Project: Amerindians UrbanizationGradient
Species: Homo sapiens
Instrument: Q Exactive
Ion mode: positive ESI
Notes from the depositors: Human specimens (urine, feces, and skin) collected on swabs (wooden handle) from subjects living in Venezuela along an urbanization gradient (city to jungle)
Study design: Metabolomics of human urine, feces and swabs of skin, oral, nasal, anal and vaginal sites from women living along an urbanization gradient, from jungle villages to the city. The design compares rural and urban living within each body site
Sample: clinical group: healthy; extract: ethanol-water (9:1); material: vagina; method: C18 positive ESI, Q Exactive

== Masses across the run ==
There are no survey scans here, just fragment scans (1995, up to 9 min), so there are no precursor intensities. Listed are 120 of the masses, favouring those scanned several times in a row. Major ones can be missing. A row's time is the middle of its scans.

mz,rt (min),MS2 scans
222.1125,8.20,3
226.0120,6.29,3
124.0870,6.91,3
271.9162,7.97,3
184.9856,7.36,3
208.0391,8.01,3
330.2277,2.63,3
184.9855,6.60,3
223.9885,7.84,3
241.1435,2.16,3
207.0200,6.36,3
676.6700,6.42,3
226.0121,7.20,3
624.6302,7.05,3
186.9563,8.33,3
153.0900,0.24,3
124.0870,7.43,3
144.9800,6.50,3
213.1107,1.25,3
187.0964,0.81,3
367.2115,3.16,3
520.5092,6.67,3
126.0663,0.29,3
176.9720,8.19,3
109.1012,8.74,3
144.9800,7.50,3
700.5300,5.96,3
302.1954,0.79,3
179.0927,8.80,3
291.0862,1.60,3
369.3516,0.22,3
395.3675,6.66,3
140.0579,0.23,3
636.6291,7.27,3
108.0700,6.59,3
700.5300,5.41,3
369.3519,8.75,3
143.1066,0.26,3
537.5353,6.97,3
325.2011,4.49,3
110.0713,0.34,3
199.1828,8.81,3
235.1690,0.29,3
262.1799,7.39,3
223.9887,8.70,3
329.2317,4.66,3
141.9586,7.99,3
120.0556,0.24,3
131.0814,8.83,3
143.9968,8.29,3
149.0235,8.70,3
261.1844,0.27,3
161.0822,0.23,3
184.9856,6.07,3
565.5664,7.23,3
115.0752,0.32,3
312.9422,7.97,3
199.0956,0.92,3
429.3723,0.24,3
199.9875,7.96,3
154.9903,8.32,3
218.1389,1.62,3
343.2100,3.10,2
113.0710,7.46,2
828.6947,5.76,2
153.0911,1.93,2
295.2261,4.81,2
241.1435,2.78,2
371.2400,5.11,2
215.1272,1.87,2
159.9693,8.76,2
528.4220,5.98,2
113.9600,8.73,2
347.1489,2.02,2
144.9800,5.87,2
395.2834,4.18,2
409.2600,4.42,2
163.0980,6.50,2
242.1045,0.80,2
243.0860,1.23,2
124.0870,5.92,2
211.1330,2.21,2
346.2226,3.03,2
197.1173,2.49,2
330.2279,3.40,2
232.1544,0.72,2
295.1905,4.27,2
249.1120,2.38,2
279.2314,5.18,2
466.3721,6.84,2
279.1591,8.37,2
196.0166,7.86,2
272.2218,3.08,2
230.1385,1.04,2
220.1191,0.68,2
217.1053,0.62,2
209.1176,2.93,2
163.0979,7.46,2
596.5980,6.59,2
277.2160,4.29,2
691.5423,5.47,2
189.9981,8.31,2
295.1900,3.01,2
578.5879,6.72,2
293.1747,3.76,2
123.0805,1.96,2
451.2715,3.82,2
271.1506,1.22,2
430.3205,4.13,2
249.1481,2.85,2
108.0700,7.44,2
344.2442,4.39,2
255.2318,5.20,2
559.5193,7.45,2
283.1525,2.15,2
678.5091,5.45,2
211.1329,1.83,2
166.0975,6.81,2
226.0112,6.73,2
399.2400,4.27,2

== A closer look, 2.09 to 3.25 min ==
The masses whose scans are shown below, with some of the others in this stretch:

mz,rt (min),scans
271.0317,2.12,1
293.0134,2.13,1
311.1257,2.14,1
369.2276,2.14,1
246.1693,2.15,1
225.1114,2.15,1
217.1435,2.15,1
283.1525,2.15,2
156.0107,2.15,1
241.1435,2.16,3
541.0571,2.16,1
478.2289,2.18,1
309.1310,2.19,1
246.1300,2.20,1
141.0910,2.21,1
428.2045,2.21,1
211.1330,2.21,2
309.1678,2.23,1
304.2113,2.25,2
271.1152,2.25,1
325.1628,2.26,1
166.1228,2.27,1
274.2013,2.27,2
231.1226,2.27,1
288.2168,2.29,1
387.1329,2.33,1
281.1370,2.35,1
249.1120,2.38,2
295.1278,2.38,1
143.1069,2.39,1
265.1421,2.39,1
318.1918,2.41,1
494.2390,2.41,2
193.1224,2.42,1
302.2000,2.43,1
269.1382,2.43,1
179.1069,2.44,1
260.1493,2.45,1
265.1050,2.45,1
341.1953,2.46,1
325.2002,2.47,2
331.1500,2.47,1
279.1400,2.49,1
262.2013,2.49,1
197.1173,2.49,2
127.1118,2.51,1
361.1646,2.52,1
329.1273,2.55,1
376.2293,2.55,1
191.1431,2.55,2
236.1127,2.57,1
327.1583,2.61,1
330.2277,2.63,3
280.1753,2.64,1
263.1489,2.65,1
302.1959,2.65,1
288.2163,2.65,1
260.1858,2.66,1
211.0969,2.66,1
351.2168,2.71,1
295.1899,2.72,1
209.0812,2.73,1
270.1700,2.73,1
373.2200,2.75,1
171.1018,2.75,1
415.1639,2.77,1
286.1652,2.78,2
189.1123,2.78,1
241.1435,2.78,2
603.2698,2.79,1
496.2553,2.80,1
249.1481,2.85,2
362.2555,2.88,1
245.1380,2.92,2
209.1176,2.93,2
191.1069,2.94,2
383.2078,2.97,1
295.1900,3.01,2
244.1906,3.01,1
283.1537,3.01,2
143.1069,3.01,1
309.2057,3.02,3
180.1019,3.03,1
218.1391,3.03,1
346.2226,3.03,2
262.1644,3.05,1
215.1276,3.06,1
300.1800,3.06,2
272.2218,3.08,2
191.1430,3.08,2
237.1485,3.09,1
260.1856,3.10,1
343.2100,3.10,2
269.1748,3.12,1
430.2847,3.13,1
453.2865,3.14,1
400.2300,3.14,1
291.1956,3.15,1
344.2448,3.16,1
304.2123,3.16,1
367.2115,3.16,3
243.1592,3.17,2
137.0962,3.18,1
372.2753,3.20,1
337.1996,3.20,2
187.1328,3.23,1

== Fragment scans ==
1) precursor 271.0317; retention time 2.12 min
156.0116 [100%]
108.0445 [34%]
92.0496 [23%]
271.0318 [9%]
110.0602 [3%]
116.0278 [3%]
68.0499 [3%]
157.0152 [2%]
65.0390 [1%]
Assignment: [M+H]+, C9H10N4O2S2, Cc1nnc(NS(=O)(=O)c2ccc(N)cc2)s1, sulfamethizole [level 2].
Peak formulas, by exact mass:
m/z 65.0390 C5H5+
m/z 68.0499 C4H6N+
m/z 92.0496 C6H6N+ (*c1ccc(N)cc1)
m/z 108.0445 C6H6NO+
m/z 110.0602 C6H8NO+
m/z 116.0278 C3H6N3S+
m/z 156.0116 C6H6NO2S+ (*S(=O)(=O)c1ccc(N)cc1)
m/z 271.0318 precursor

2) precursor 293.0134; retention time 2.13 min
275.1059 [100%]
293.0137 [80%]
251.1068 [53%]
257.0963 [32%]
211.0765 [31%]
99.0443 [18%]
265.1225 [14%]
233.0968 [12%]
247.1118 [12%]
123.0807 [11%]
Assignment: Elutes with scan 1, and the two masses fit one molecule, C9H10N4O2S2, as [M+H]+ there and [M+Na]+ here. That would make the ion C9H10N4NaO2S2+.

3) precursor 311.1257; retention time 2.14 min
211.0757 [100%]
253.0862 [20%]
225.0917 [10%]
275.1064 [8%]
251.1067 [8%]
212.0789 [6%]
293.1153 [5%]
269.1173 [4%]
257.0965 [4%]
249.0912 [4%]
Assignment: Best ion formula, uncertain: C19H19O4+. A better scan would help confirm this. (p = 0.86).
Peak formulas, by exact mass:
m/z 211.0757 C14H11O2+
m/z 225.0917 C15H13O2+ (C4H6O2 lost)
m/z 249.0912 C17H13O2+ (C2H6O2 lost)
m/z 251.1067 C17H15O2+ (C2H4O2 lost)
m/z 253.0862 C16H13O3+ (C3H6O lost)
m/z 257.0965 C19H13O+ (3 H2O lost)
m/z 269.1173 C17H17O3+ (C2H2O lost)
m/z 275.1064 C19H15O2+ (2 H2O lost)

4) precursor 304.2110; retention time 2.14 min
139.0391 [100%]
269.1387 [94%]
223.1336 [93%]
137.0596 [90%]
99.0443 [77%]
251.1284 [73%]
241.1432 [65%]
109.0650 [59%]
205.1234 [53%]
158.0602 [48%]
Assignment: Best ion formula, uncertain: C15H30NO5+. This ion alone may not settle the call. (p = 0.85).
Peak formulas, by exact mass:
m/z 99.0443 C5H7O2+
m/z 109.0650 C7H9O+
m/z 137.0596 C8H9O2+
m/z 139.0391 C7H7O3+
m/z 205.1234 C13H17O2+
m/z 223.1336 C13H19O3+
m/z 241.1432 C13H21O4+

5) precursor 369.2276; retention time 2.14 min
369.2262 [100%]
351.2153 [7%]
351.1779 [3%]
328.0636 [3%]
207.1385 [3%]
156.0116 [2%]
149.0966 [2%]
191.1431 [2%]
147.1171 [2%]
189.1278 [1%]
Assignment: Best ion formula, uncertain: C20H33O6+. The call may need more than this one scan. (p = 0.56).
Peak formulas, by exact mass:
m/z 147.1171 C11H15+
m/z 149.0966 C10H13O+
m/z 189.1278 C13H17O+
m/z 191.1431 C13H19O+
m/z 207.1385 C13H19O2+
m/z 351.2153 C20H31O5+ (H2O lost)
m/z 369.2262 precursor

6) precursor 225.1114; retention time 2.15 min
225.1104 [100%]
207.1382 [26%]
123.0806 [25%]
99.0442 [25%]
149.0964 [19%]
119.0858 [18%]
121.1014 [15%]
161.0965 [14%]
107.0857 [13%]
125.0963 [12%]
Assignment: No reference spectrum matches. Formula: undetermined. Neutral losses: CH2O2 + H2O to 161.0965. Low-mass fragments fit 119.0858 C9H11+, 107.0857 C8H11+.

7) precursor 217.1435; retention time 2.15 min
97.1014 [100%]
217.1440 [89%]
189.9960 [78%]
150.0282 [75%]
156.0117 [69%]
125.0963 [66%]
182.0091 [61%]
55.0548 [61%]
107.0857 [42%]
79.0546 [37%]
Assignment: A weak lead: MG 8:1, C11H20O4, [M+H]+.

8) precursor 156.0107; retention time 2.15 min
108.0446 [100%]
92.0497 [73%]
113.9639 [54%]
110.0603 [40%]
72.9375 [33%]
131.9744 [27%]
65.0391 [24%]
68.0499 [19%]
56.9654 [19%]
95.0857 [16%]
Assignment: Likely formula C6H5NO2S ([M+H]+, ion C6H6NO2S+). (p = 0.82).
Peak formulas, by exact mass:
m/z 65.0391 C5H5+ (CHNO2S lost)
m/z 68.0499 C4H6N+ (C2O2S lost)
m/z 92.0497 C6H6N+ (O2S lost)
m/z 108.0446 C6H6NO+ (OS lost)
m/z 113.9639 C3NO2S+ (C3H6 lost)

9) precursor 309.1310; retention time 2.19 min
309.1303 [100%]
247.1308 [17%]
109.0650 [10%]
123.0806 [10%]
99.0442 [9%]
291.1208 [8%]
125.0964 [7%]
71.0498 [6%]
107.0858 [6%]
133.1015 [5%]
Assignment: Likely formula C14H22O6 ([M+Na]+, ion C14H22NaO6+). (p = 0.89).
Peak formulas, by exact mass:
m/z 71.0498 C4H7O+
m/z 99.0442 C5H7O2+
m/z 107.0858 C8H11+
m/z 109.0650 C7H9O+
m/z 247.1308 C13H20NaO3+ (CH2O3 lost)
m/z 291.1208 C14H20NaO5+ (H2O lost)
m/z 309.1303 precursor

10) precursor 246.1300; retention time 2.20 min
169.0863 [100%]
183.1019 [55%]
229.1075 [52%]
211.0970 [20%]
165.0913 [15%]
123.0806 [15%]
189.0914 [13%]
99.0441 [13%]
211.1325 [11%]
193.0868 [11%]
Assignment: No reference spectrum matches. Formula: undetermined.

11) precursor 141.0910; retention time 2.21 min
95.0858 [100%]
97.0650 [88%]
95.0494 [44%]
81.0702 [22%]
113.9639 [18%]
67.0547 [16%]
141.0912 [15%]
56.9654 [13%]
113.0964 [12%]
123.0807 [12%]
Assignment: Likely formula C8H12O2 ([M+H]+, ion C8H13O2+). (p = 0.75).
Peak formulas, by exact mass:
m/z 67.0547 C5H7+ (C3H6O2 lost)
m/z 81.0702 C6H9+ (C2H4O2 lost)
m/z 95.0494 C6H7O+ (C2H6O lost)
m/z 95.0858 C7H11+ (CH2O2 lost)
m/z 97.0650 C6H9O+ (C2H4O lost)
m/z 113.0964 C7H13O+ (CO lost)
m/z 141.0912 precursor

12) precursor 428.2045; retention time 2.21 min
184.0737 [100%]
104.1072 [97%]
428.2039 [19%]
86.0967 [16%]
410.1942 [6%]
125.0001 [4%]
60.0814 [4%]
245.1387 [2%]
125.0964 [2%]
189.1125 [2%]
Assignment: Probably LPC 9:1;O2, C17H34NO9P, as [M+H]+. (p = 0.78).
Peak formulas, by exact mass:
m/z 60.0814 C3H10N+
m/z 86.0967 C5H12N+
m/z 104.1072 C5H14NO+
m/z 125.0001 C2H6O4P+
m/z 184.0737 C5H15NO4P+
m/z 410.1942 C17H33NO8P+ (H2O lost)
m/z 428.2039 precursor

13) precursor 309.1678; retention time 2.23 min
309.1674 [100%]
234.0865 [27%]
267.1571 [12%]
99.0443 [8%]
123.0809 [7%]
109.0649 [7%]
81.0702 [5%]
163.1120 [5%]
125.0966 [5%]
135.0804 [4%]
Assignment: Best ion formula, uncertain: C15H26NaO5+. (p = 0.64).
Peak formulas, by exact mass:
m/z 81.0702 C6H9+
m/z 99.0443 C5H7O2+
m/z 109.0649 C7H9O+
m/z 135.0804 C9H11O+
m/z 163.1120 C11H15O+
m/z 267.1571 C13H24NaO4+ (C2H2O lost)
m/z 309.1674 precursor

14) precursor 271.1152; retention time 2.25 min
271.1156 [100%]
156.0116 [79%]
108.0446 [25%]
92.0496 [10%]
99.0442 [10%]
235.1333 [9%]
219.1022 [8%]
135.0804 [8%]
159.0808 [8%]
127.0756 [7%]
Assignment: Best ion formula, uncertain: C11H20NaO6+. The call may need more than this one scan. Much of the strong signal is not assigned to this ion.

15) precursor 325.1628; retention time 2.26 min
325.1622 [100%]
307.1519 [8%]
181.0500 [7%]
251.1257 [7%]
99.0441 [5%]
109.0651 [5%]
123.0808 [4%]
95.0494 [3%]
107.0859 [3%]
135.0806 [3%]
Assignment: Likely formula C15H26O6 ([M+Na]+, ion C15H26NaO6+). (p = 0.76).
Peak formulas, by exact mass:
m/z 95.0494 C6H7O+
m/z 99.0441 C5H7O2+
m/z 107.0859 C8H11+
m/z 109.0651 C7H9O+
m/z 135.0806 C9H11O+
m/z 251.1257 C12H20NaO4+ (C3H6O2 lost)
m/z 307.1519 C15H24NaO5+ (H2O lost)
m/z 325.1622 precursor

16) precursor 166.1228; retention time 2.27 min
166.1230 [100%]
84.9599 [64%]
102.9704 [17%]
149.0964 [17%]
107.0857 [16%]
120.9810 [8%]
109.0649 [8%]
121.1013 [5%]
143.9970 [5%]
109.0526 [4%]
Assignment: Ion formula C10H16NO+; adduct and structure open.

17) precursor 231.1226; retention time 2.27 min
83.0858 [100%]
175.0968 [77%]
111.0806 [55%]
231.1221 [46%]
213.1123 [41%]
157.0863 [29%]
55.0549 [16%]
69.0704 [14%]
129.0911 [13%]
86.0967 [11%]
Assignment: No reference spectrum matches. Formula: undetermined. Neutral losses: H2O to 213.1123, C6H10O5 to 69.0704. Low-mass fragments fit 86.0967 C5H12N+, 83.0858 C6H11+, 69.0704 C5H9+, 55.0549 C4H7+.

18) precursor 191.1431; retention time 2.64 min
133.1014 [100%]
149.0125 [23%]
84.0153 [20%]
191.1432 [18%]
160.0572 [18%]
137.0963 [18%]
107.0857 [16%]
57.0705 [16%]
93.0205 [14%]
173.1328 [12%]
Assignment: Ion formula C13H19O+; adduct and structure open. (p = 0.99).
Structure candidates for C13H18O [M+H]+, most likely first:
4-(6,6-dimethyl-2-bicyclo[3.1.1]hept-2-enyl)but-3-en-2-one, CC(=O)C=CC1=CCC2CC1C2(C)C 11%
4-(2,6,6-trimethylcyclohex-2-en-1-ylidene)but-3-en-2-one, CC(=O)C=C=C1C(C)=CCCC1(C)C 5%
something else 84%
Peak formulas, by exact mass:
m/z 57.0705 C4H9+
m/z 107.0857 C8H11+ (C5H8O lost)
m/z 137.0963 C9H13O+ (C4H6 lost)
m/z 173.1328 C13H17+ (H2O lost)
m/z 191.1432 precursor

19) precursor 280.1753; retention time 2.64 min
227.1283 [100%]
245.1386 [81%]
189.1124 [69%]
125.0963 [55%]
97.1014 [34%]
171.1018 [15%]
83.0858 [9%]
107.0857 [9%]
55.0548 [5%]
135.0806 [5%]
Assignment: Likely formula C12H22O6 ([M+NH4]+, ion C12H26NO6+). (p = 1.00).
Peak formulas, by exact mass:
m/z 55.0548 C4H7+
m/z 83.0858 C6H11+
m/z 97.1014 C7H13+
m/z 107.0857 C8H11+
m/z 135.0806 C9H11O+
m/z 171.1018 C9H15O3+
m/z 189.1124 C9H17O4+ (C3H9NO2 lost)
m/z 227.1283 C12H19O4+ (2 H2O + NH3 lost)
m/z 245.1386 C12H21O5+ (H2O + NH3 lost)

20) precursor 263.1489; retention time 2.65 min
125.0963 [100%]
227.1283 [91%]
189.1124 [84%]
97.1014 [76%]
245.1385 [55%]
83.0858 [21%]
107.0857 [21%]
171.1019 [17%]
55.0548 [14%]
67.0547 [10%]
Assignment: Elutes with scan 19, and together they fit one molecule, C12H22O6, as [M+NH4]+ there and [M+H]+ here. Probably MG 9:1;O2, C12H22O6, as [M+H]+. (p = 0.78).
Peak formulas, by exact mass:
m/z 55.0548 C4H7+
m/z 67.0547 C5H7+
m/z 83.0858 C6H11+
m/z 97.1014 C7H13+
m/z 107.0857 C8H11+
m/z 171.1019 C9H15O3+ (C3H8O3 lost)
m/z 189.1124 C9H17O4+ (C3H6O2 lost)
m/z 227.1283 C12H19O4+ (2 H2O lost)
m/z 245.1385 C12H21O5+ (H2O lost)

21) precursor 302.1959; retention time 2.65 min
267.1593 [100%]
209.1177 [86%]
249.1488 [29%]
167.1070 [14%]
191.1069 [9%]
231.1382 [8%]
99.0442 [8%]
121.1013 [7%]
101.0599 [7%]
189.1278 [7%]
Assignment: Ion formula C15H28NO5+; adduct and structure open. (p = 1.00).
Peak formulas, by exact mass:
m/z 99.0442 C5H7O2+
m/z 101.0599 C5H9O2+
m/z 167.1070 C10H15O2+
m/z 189.1278 C13H17O+
m/z 191.1069 C12H15O2+
m/z 209.1177 C12H17O3+
m/z 231.1382 C15H19O2+
m/z 249.1488 C15H21O3+ (2 H2O + NH3 lost)
m/z 267.1593 C15H23O4+ (H2O + NH3 lost)

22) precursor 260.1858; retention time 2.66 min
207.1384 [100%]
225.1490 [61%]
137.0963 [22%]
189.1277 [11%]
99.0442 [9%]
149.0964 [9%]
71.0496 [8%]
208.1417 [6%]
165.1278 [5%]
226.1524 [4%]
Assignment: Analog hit: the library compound | CC(C)(O)C1CC=C(CCO)C(O)C1 | [M+NH4]+ | delta +42.0106 | +C2H2O. Formula C13H22O4, [M+NH4]+. The link is tentative.
Peak formulas, by exact mass:
m/z 137.0963 C9H13O+
m/z 149.0964 C10H13O+
m/z 165.1278 C11H17O+
m/z 189.1277 C13H17O+
m/z 207.1384 C13H19O2+ (2 H2O + NH3 lost)
m/z 225.1490 C13H21O3+ (H2O + NH3 lost)

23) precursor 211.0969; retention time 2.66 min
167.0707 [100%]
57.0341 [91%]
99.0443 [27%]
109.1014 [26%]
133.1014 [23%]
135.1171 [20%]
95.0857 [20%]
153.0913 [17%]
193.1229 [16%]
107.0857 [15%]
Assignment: Ion formula C11H15O4+; adduct and structure open. (p = 1.00).
Peak formulas, by exact mass:
m/z 57.0341 C3H5O+
m/z 95.0857 C7H11+
m/z 99.0443 C5H7O2+
m/z 107.0857 C8H11+
m/z 109.1014 C8H13+
m/z 153.0913 C9H13O2+ (C2H2O2 lost)
m/z 167.0707 C9H11O3+ (C2H4O lost)

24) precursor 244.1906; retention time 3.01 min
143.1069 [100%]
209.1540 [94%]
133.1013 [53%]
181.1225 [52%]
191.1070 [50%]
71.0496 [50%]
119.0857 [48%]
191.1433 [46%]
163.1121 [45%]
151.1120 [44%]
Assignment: Likely formula C13H22O3 ([M+NH4]+, ion C13H26NO3+). (p = 0.93).
Peak formulas, by exact mass:
m/z 71.0496 C4H7O+
m/z 119.0857 C9H11+
m/z 143.1069 C8H15O2+
m/z 151.1120 C10H15O+
m/z 163.1121 C11H15O+
m/z 181.1225 C11H17O2+
m/z 191.1433 C13H19O+ (2 H2O + NH3 lost)
m/z 209.1540 C13H21O2+ (H2O + NH3 lost)

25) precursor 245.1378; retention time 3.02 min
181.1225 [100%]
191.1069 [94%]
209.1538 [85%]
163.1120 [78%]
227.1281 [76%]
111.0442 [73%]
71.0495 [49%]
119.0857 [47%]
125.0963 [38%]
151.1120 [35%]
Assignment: Likely formula C12H20O5 ([M+H]+, ion C12H21O5+). (p = 0.94).
Peak formulas, by exact mass:
m/z 71.0495 C4H7O+
m/z 111.0442 C6H7O2+
m/z 119.0857 C9H11+
m/z 151.1120 C10H15O+ (C2H6O4 lost)
m/z 163.1120 C11H15O+
m/z 181.1225 C11H17O2+ (CH2O2 + H2O lost)
m/z 191.1069 C12H15O2+ (3 H2O lost)
m/z 227.1281 C12H19O4+ (H2O lost)

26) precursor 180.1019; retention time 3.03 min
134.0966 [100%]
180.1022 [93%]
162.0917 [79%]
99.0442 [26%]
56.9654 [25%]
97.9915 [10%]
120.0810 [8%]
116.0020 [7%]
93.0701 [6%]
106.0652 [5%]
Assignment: Likely formula C10H13NO2 ([M+H]+, ion C10H14NO2+). (p = 0.85).
Peak formulas, by exact mass:
m/z 93.0701 C7H9+ (C3H5NO2 lost)
m/z 99.0442 C5H7O2+ (C5H7N lost)
m/z 106.0652 C7H8N+ (C3H6O2 lost)
m/z 120.0810 C8H10N+ (C2H4O2 lost)
m/z 134.0966 C9H12N+ (CH2O2 lost)
m/z 162.0917 C10H12NO+ (H2O lost)
m/z 180.1022 precursor

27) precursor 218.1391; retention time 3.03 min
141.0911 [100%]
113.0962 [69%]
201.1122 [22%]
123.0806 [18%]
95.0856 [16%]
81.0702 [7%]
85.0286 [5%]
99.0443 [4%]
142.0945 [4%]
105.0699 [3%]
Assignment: Likely formula C10H16O4 ([M+NH4]+, ion C10H20NO4+). (p = 0.99).
Peak formulas, by exact mass:
m/z 81.0702 C6H9+
m/z 85.0286 C4H5O2+
m/z 95.0856 C7H11+
m/z 99.0443 C5H7O2+
m/z 113.0962 C7H13O+
m/z 141.0911 C8H13O2+ (C2H7NO2 lost)
m/z 201.1122 C10H17O4+ (NH3 lost)

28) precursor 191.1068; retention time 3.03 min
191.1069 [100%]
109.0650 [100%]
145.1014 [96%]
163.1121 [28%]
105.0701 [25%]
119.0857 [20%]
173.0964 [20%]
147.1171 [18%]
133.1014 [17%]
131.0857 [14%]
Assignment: Ion formula C12H15O2+; adduct and structure open. Possibly formed in the source. (p = 1.00).
Peak formulas, by exact mass:
m/z 105.0701 C8H9+ (C4H6O2 lost)
m/z 109.0650 C7H9O+ (C5H6O lost)
m/z 119.0857 C9H11+ (C3H4O2 lost)
m/z 131.0857 C10H11+ (C2H4O2 lost)
m/z 145.1014 C11H13+ (CH2O2 lost)
m/z 147.1171 C11H15+ (CO2 lost)
m/z 163.1121 C11H15O+ (CO lost)
m/z 173.0964 C12H13O+ (H2O lost)
m/z 191.1069 precursor

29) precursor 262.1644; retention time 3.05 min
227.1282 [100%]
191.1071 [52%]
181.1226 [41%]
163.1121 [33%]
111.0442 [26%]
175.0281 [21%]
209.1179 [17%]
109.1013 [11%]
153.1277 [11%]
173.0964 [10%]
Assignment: Likely formula C12H20O5 ([M+NH4]+, ion C12H24NO5+). (p = 0.96).
Peak formulas, by exact mass:
m/z 109.1013 C8H13+
m/z 111.0442 C6H7O2+
m/z 153.1277 C10H17O+
m/z 163.1121 C11H15O+
m/z 173.0964 C12H13O+
m/z 181.1226 C11H17O2+
m/z 191.1071 C12H15O2+
m/z 209.1179 C12H17O3+ (2 H2O + NH3 lost)
m/z 227.1282 C12H19O4+ (H2O + NH3 lost)

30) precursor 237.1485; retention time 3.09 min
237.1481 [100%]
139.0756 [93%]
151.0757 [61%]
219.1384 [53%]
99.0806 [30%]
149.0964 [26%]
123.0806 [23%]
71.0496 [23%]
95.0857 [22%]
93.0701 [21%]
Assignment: Ion formula C14H21O3+; adduct and structure open. (p = 1.00).
Peak formulas, by exact mass:
m/z 71.0496 C4H7O+
m/z 93.0701 C7H9+
m/z 95.0857 C7H11+
m/z 99.0806 C6H11O+
m/z 139.0756 C8H11O2+ (C6H10O lost)
m/z 149.0964 C10H13O+ (C4H8O2 lost)
m/z 151.0757 C9H11O2+ (C5H10O lost)
m/z 219.1384 C14H19O2+ (H2O lost)
m/z 237.1481 precursor

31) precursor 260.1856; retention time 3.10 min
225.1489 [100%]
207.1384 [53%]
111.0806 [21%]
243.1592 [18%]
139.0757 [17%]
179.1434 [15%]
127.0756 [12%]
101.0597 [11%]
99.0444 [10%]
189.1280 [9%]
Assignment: Ion formula C13H26NO4+; adduct and structure open. (p = 1.00).
Peak formulas, by exact mass:
m/z 99.0444 C5H7O2+
m/z 101.0597 C5H9O2+
m/z 111.0806 C7H11O+
m/z 127.0756 C7H11O2+
m/z 139.0757 C8H11O2+
m/z 179.1434 C12H19O+
m/z 189.1280 C13H17O+
m/z 207.1384 C13H19O2+ (2 H2O + NH3 lost)
m/z 225.1489 C13H21O3+ (H2O + NH3 lost)
m/z 243.1592 C13H23O4+ (NH3 lost)

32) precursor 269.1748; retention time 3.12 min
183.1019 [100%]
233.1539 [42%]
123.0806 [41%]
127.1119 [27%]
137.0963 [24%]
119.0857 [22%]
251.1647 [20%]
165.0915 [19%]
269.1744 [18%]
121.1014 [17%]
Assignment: Ion formula C15H25O4+; adduct and structure open. (p = 1.00).
Peak formulas, by exact mass:
m/z 119.0857 C9H11+
m/z 127.1119 C8H15O+
m/z 137.0963 C9H13O+
m/z 165.0915 C10H13O2+
m/z 183.1019 C10H15O3+ (C5H10O lost)
m/z 233.1539 C15H21O2+ (2 H2O lost)
m/z 251.1647 C15H23O3+ (H2O lost)
m/z 269.1744 precursor

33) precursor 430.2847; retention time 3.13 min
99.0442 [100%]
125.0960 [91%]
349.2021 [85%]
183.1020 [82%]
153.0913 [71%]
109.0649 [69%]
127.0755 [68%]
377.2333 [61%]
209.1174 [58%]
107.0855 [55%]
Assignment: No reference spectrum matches. Formula: undetermined. Low-mass fragments fit 107.0855 C8H11+.

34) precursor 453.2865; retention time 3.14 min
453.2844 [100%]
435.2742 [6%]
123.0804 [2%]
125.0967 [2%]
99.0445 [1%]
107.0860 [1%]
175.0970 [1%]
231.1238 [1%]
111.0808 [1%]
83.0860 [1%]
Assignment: Best ion formula, uncertain: C25H41O7+. This ion alone may not settle the call. (p = 0.72).
Peak formulas, by exact mass:
m/z 83.0860 C6H11+
m/z 99.0445 C5H7O2+
m/z 107.0860 C8H11+
m/z 111.0808 C7H11O+
m/z 175.0970 C8H15O4+
m/z 231.1238 C11H19O5+
m/z 435.2742 C25H39O6+ (H2O lost)
m/z 453.2844 precursor

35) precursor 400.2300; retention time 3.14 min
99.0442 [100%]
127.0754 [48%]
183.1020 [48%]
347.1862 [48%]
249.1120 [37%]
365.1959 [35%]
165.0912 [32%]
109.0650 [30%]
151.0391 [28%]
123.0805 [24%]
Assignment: Likely formula C20H30O7 ([M+NH4]+, ion C20H34NO7+). A better scan would help confirm this. (p = 0.72).
Peak formulas, by exact mass:
m/z 99.0442 C5H7O2+
m/z 109.0650 C7H9O+
m/z 127.0754 C7H11O2+
m/z 151.0391 C8H7O3+
m/z 165.0912 C10H13O2+
m/z 183.1020 C10H15O3+
m/z 347.1862 C20H27O5+ (2 H2O + NH3 lost)
m/z 365.1959 C20H29O6+ (H2O + NH3 lost)

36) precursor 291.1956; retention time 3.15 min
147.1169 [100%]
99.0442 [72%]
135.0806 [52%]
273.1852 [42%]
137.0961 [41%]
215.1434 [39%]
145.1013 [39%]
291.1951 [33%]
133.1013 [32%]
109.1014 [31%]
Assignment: Ion formula C18H27O3+; adduct and structure open. (p = 1.00).
Peak formulas, by exact mass:
m/z 99.0442 C5H7O2+
m/z 109.1014 C8H13+
m/z 135.0806 C9H11O+
m/z 137.0961 C9H13O+
m/z 145.1013 C11H13+
m/z 147.1169 C11H15+
m/z 215.1434 C15H19O+ (C3H8O2 lost)
m/z 273.1852 C18H25O2+ (H2O lost)
m/z 291.1951 precursor

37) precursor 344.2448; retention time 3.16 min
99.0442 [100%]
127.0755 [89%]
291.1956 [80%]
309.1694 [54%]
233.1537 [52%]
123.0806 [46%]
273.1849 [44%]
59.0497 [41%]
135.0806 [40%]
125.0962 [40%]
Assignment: Likely formula C18H30O5 ([M+NH4]+, ion C18H34NO5+). (p = 0.97).
Peak formulas, by exact mass:
m/z 59.0497 C3H7O+
m/z 99.0442 C5H7O2+
m/z 127.0755 C7H11O2+
m/z 135.0806 C9H11O+
m/z 233.1537 C15H21O2+
m/z 273.1849 C18H25O2+
m/z 291.1956 C18H27O3+ (2 H2O + NH3 lost)

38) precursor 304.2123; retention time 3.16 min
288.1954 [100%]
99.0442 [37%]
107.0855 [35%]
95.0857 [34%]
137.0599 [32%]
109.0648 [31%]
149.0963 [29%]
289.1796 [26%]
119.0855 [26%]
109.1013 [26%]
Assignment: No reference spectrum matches. Tentative formulas, best first: C15H30NO5+ 0.46. Low-mass fragments fit 109.1013 C8H13+, 95.0857 C7H11+.

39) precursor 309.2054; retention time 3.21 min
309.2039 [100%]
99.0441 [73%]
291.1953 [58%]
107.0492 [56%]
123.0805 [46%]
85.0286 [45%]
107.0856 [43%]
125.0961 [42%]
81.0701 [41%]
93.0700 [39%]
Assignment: Ion formula C18H29O4+; adduct and structure open. (p = 1.00).
Peak formulas, by exact mass:
m/z 81.0701 C6H9+
m/z 85.0286 C4H5O2+
m/z 93.0700 C7H9+
m/z 99.0441 C5H7O2+
m/z 107.0492 C7H7O+
m/z 107.0856 C8H11+
m/z 291.1953 C18H27O3+ (H2O lost)
m/z 309.2039 precursor

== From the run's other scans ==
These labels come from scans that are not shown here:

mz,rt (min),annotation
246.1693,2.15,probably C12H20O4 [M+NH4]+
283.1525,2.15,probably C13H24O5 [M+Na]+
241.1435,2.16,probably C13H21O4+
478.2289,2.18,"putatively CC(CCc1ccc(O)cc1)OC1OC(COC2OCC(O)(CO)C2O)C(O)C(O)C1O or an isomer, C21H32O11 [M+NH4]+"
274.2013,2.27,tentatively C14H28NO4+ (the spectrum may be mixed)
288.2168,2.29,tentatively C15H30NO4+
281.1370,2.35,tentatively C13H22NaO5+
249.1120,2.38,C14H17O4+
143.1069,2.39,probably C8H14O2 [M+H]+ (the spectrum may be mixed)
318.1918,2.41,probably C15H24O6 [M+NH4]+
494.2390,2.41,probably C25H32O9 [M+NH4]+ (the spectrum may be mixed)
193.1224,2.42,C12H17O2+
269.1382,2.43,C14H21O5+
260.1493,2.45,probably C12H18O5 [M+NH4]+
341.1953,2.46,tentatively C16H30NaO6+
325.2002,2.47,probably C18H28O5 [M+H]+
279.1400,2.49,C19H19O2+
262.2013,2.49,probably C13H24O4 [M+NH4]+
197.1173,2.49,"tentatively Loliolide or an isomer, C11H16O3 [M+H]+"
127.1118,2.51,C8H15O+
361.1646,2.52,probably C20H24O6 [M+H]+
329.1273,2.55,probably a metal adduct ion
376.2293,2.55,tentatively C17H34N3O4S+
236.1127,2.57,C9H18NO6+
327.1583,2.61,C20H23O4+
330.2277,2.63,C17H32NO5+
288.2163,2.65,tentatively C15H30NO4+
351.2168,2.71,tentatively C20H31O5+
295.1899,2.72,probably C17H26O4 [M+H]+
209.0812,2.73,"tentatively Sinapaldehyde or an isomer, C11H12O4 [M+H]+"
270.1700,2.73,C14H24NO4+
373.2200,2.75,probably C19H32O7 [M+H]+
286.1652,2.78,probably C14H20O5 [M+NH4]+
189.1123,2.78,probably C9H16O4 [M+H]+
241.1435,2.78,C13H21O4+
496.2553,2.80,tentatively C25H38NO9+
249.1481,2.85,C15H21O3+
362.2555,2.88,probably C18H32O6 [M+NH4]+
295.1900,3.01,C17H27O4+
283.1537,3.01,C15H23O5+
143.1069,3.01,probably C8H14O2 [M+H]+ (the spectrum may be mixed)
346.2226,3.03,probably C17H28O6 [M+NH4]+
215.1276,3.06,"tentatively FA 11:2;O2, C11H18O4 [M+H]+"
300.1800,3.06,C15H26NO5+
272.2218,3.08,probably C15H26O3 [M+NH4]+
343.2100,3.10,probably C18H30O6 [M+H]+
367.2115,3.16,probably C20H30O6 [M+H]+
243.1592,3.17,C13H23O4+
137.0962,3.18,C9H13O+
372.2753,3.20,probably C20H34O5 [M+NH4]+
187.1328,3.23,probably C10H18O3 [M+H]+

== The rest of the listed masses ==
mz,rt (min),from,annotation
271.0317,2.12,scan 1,"putatively sulfamethizole, C9H10N4O2S2 [M+H]+, often an added standard"
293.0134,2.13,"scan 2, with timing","probably [M+Na]+ of the molecule that gives 271.0317 (putatively sulfamethizole), often an added standard"
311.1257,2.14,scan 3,tentatively C19H19O4+
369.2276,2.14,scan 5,tentatively C20H33O6+
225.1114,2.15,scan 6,unknown
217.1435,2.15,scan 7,"tentatively MG 8:1, C11H20O4 [M+H]+"
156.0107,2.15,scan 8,probably C6H5NO2S [M+H]+
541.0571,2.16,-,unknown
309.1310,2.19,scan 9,probably C14H22O6 [M+Na]+
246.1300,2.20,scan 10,unknown
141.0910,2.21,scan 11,probably C8H12O2 [M+H]+
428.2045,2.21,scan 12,"likely LPC 9:1;O2, C17H34NO9P [M+H]+"
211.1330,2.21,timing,probably [M+H-H2O]+ of the molecule that gives 246.1693 (C12H20O4)
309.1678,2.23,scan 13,tentatively C15H26NaO5+
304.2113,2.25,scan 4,tentatively C15H30NO5+
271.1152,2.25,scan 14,tentatively C11H20NaO6+ (the spectrum may be mixed)
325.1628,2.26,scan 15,probably C15H26O6 [M+Na]+
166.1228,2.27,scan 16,probably C10H16NO+
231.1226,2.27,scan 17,unknown
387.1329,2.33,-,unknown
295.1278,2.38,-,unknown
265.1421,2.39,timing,probably [M+H-2H2O]+ of the molecule that gives 318.1918 (C15H24O6)
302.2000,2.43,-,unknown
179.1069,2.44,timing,probably [M+H-H2O]+ of the molecule that gives 197.1173 (tentatively Loliolide or an isomer)
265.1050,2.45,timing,probably [M+Na]+ of the molecule that gives 260.1493 (C12H18O5)
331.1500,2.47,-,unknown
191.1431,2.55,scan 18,C13H19O+
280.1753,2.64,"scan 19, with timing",probably [M+NH4]+ of the molecule that gives 263.1489 (likely MG 9:1;O2)
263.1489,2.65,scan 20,"likely MG 9:1;O2, C12H22O6 [M+H]+"
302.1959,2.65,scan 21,C15H28NO5+
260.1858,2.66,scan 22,probably C13H22O4 [M+NH4]+
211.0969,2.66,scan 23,C11H15O4+
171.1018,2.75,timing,probably [M+H-H2O]+ of the molecule that gives 189.1123 (C9H16O4)
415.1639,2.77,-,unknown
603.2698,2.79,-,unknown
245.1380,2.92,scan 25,probably C12H20O5 [M+H]+
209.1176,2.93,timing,probably [M+H-2H2O]+ of the molecule that gives 245.1380 (C12H20O5)
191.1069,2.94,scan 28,C12H15O2+
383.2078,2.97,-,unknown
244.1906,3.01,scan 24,probably C13H22O3 [M+NH4]+
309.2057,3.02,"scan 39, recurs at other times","C18H29O4+ (perhaps background, or a peak's tail)"
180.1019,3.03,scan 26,probably C10H13NO2 [M+H]+
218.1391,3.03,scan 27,probably C10H16O4 [M+NH4]+
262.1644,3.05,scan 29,probably C12H20O5 [M+NH4]+
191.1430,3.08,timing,probably [M+H-2H2O]+ of the molecule that gives 244.1906 (C13H22O3)
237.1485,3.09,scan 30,C14H21O3+
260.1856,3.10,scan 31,C13H26NO4+
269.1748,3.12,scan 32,C15H25O4+
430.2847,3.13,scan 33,unknown
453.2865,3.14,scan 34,tentatively C25H41O7+
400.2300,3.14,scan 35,probably C20H30O7 [M+NH4]+
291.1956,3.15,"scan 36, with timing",probably [M+H-2H2O]+ of the molecule that gives 344.2448 (C18H30O5)
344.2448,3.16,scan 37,probably C18H30O5 [M+NH4]+
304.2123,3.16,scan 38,unknown
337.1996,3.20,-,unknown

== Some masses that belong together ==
- At 2.12 min, 2 masses probably come from one molecule, putatively sulfamethizole (C9H10N4O2S2), often an added standard: 271.0317 [M+H]+ and 293.0134 [M+Na]+.
- At 2.15 min, 2 masses probably come from one molecule, C12H20O4: 246.1693 [M+NH4]+ and 211.1330 [M+H-H2O]+.
- At 2.41 min, 2 masses probably come from one molecule, C15H24O6: 318.1918 [M+NH4]+ and 265.1421 [M+H-2H2O]+.
- At 2.45 min, 2 masses probably come from one molecule, C12H18O5: 260.1493 [M+NH4]+ and 265.1050 [M+Na]+.
- At 2.49 min, 2 masses probably come from one molecule, tentatively Loliolide or an isomer (C11H16O3): 197.1173 [M+H]+ and 179.1069 [M+H-H2O]+.
- At 2.65 min, 2 masses probably come from one molecule, likely MG 9:1;O2 (C12H22O6): 263.1489 [M+H]+ and 280.1753 [M+NH4]+.
- At 2.78 min, 2 masses probably come from one molecule, C9H16O4: 189.1123 [M+H]+ and 171.1018 [M+H-H2O]+.
- At 2.92 min, 2 masses probably come from one molecule, C12H20O5: 245.1380 [M+H]+ and 209.1176 [M+H-2H2O]+.
- At 3.01 min, 2 masses probably come from one molecule, C13H22O3: 244.1906 [M+NH4]+ and 191.1430 [M+H-2H2O]+.
- At 3.16 min, 2 masses probably come from one molecule, C18H30O5: 344.2448 [M+NH4]+ and 291.1956 [M+H-2H2O]+.